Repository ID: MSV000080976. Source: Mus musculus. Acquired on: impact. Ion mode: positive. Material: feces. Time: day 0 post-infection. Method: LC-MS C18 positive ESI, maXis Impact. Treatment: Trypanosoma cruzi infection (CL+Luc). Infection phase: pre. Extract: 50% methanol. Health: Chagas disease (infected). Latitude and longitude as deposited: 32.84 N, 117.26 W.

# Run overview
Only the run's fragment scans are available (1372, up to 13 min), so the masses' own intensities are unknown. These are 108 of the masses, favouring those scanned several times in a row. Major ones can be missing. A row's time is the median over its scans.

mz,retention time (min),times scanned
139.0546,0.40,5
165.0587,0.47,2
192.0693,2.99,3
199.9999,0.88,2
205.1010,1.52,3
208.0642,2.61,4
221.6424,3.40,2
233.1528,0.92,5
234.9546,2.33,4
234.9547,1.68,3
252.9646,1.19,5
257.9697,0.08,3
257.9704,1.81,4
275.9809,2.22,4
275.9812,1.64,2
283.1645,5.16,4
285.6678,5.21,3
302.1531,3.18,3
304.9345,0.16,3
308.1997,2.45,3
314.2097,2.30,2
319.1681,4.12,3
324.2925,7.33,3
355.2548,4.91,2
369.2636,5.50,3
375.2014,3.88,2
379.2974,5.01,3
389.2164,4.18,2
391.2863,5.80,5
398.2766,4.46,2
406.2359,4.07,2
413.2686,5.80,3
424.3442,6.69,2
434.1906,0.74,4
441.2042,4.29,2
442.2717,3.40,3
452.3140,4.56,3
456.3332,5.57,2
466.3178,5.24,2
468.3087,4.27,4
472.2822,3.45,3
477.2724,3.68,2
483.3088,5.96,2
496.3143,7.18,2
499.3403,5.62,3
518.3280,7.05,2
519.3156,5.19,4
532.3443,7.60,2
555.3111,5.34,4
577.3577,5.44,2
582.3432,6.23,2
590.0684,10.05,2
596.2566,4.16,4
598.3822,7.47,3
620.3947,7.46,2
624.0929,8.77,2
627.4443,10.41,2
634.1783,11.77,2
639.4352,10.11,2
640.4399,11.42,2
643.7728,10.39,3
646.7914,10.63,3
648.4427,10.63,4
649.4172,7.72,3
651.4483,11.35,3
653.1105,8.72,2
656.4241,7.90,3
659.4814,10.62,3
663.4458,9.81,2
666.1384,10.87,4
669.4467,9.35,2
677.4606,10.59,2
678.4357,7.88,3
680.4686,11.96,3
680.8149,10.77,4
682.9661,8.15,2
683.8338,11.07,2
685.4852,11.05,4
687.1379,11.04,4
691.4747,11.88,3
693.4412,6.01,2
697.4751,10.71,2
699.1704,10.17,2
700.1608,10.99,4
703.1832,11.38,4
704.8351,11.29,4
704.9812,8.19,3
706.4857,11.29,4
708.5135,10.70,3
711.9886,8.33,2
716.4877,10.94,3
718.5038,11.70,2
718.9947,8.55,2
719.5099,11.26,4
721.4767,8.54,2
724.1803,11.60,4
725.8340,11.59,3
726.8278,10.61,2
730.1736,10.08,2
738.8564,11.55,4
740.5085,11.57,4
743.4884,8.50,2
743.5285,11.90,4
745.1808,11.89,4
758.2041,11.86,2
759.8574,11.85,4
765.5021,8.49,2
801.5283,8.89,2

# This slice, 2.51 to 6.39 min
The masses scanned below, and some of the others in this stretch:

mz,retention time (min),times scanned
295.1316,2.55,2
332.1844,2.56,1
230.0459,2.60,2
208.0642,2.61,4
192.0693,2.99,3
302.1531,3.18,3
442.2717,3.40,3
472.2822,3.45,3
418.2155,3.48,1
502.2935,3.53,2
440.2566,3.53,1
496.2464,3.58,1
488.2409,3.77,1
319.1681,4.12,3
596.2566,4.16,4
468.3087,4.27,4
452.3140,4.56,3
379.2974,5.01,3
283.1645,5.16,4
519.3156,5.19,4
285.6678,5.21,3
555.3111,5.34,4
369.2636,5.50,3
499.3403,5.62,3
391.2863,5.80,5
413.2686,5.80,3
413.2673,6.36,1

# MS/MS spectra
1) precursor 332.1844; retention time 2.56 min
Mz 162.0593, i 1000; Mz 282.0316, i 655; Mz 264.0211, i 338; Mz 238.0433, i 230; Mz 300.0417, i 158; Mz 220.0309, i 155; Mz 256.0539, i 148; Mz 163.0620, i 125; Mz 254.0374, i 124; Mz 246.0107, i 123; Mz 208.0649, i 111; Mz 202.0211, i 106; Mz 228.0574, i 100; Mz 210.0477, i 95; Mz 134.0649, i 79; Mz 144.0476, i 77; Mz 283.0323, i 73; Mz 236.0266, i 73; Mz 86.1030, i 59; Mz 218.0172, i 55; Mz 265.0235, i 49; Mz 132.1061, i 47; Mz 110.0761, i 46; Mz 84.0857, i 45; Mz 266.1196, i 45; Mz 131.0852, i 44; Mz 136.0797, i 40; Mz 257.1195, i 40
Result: Best ion formula, uncertain: C14H26N3O6+. A better scan would help confirm this. Much of the strong signal is not assigned to this ion.

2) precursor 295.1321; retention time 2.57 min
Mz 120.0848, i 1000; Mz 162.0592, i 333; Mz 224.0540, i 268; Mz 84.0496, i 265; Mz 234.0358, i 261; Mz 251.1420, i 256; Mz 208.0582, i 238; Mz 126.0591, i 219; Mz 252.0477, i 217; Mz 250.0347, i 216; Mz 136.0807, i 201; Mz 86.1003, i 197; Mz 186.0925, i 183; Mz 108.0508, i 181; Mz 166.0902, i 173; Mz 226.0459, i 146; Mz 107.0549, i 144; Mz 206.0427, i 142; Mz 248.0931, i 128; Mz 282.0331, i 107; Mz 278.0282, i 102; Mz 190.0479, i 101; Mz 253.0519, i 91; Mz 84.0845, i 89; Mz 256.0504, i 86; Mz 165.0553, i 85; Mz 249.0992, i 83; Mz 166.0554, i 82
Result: The ion is C14H19N2O5+. A better scan would help confirm this. Much of the strong signal is not assigned to this ion.

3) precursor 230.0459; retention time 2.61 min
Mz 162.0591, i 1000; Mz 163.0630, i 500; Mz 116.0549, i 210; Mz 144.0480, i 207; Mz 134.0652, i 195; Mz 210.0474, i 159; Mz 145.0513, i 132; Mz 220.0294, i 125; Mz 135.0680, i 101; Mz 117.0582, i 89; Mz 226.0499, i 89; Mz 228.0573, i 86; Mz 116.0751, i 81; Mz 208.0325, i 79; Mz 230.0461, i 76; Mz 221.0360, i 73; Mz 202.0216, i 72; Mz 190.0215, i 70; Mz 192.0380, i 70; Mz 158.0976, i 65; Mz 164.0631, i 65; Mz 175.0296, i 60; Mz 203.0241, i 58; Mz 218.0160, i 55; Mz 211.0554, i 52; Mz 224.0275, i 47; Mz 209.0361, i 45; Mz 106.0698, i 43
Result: C7H13NNaO4S+; most likely C7H13NO4S as [M+Na]+. No structure assigned. Class: Carboxylic acids and derivatives. Another ion of the same compound would help confirm this.
Fragment ions:
  m/z 106.0698 C4H12NS+
  m/z 116.0549 C5H10NS+
  m/z 134.0652 C5H12NOS+ loss of C2HNaO3
  m/z 144.0480 C6H10NOS+ loss of CH3NaO3
  m/z 145.0513 C6H9O4+ loss of CH4NNaS
  m/z 162.0591 C6H12NO2S+ loss of CHNaO2
  m/z 230.0461 C7H13NNaO4S+ (precursor)

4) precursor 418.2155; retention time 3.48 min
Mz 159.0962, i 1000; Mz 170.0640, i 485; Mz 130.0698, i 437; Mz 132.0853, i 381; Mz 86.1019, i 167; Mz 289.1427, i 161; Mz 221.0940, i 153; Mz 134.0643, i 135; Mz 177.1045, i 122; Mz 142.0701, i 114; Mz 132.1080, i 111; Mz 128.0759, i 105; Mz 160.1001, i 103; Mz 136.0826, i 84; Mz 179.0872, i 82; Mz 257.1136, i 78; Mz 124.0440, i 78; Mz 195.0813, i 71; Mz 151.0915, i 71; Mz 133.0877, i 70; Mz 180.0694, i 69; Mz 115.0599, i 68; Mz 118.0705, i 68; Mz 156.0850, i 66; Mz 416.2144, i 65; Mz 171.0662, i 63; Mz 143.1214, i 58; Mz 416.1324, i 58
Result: Best ion formula, uncertain: C25H28N3O3+. Another ion of the same compound would help confirm this. Much of the strong signal is not assigned to this ion.

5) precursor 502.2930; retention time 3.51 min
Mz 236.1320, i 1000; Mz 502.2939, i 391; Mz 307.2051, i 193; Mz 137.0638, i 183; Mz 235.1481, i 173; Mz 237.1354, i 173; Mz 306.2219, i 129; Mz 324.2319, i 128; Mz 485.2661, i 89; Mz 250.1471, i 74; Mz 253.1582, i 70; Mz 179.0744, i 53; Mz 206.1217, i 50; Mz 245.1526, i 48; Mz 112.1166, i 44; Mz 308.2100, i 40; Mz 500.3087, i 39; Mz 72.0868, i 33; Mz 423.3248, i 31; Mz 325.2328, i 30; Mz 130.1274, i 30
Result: Best ion formula, uncertain: C27H40N3O6+.
Fragment ions:
  m/z 235.1481 C18H19+
  m/z 245.1526 C11H21N2O4+
  m/z 250.1471 C14H20NO3+
  m/z 485.2661 C27H37N2O6+ loss of NH3
  m/z 502.2939 C27H40N3O6+ (precursor)
Candidates for C27H39N3O6 [M+H]+, with the chance of each:
  COc1cc(CCC(=O)NCCCN(CCCCN)C(=O)CCc2ccc(O)c(OC)c2)ccc1O (in silico) (9%)
  COc1cc(CCC(=O)NCCCCNCCCNC(=O)CCc2ccc(O)c(OC)c2)ccc1O (in silico) (4%)
  not listed (87%)

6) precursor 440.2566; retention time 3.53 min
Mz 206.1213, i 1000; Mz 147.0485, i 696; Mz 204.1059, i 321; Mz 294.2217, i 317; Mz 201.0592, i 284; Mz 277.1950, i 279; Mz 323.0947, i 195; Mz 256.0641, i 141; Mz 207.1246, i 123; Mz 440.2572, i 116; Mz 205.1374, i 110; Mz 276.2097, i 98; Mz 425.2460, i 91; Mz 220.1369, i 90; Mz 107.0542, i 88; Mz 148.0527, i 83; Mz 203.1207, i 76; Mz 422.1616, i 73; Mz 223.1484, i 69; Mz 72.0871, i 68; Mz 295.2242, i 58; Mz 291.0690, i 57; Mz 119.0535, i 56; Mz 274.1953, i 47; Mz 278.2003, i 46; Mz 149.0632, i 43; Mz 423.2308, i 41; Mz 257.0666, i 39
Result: C25H34N3O4+; most likely C25H33N3O4 as [M+H]+. No structure assigned. Much of the strong signal is not assigned to this ion.

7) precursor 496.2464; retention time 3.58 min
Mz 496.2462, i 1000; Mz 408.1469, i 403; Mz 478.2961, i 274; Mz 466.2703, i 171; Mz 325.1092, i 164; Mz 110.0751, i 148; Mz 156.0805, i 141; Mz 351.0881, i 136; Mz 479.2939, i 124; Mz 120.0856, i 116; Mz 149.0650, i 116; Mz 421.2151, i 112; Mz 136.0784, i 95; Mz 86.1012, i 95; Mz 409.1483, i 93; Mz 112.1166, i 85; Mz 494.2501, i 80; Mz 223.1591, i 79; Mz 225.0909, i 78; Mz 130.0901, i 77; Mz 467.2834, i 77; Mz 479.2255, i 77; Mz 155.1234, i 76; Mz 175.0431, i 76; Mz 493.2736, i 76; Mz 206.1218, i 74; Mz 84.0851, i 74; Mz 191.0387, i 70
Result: Losses from the precursor: C2H5NO2 to 421.2151.

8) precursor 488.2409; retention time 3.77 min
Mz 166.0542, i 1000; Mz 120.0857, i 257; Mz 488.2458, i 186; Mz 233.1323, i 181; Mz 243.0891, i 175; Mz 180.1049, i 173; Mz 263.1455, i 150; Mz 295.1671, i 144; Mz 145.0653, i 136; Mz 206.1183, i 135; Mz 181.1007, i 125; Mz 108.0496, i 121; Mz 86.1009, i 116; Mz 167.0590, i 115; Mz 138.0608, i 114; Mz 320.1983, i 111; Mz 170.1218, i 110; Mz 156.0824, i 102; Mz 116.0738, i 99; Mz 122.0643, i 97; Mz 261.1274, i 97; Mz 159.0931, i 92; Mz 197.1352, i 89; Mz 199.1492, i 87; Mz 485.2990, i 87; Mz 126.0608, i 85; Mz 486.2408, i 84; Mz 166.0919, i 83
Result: Low-mass fragments fit 156.0824 C11H10N+.

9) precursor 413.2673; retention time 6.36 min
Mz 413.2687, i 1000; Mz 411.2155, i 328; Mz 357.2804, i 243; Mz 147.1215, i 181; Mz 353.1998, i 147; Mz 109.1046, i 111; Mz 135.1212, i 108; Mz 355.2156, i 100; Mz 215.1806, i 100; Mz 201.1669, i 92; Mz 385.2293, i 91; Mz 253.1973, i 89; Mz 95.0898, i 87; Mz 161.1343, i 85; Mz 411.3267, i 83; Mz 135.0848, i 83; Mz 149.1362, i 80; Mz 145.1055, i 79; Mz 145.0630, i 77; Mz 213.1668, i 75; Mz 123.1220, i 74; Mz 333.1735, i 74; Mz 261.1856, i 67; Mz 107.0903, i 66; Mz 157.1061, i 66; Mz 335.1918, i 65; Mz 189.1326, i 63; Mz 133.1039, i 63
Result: Best ion formula, uncertain: C24H38NaO4+.

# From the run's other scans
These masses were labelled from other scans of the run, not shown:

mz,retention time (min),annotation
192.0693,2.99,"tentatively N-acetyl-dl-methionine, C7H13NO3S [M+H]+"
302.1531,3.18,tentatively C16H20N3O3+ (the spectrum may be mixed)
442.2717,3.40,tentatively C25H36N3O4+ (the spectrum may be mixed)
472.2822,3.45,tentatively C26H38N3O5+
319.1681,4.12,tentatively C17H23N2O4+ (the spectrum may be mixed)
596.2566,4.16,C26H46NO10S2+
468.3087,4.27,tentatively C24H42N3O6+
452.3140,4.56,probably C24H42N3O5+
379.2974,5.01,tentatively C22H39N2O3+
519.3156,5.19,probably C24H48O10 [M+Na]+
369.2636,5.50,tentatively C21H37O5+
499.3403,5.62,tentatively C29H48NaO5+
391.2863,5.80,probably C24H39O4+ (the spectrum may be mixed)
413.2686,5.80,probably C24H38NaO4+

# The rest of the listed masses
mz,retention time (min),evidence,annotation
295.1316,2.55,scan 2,probably C14H19N2O5+ (the spectrum may be mixed)
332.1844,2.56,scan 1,tentatively C14H26N3O6+ (the spectrum may be mixed)
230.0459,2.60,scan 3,probably C7H13NO4S [M+Na]+
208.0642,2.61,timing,probably [M+H]+ of the molecule that gives 230.0459 (C7H13NO4S)
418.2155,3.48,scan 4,tentatively C25H28N3O3+ (the spectrum may be mixed)
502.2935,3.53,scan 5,tentatively C27H40N3O6+
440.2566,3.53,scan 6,probably C25H33N3O4 [M+H]+ (the spectrum may be mixed)
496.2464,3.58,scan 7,no label
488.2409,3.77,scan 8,no label
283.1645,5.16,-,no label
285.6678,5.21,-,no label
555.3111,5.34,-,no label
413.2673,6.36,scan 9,tentatively C24H38NaO4+

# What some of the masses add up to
- At 2.60 min, 2 masses probably come from one molecule, C7H13NO4S: 230.0459 [M+Na]+ and 208.0642 [M+H]+.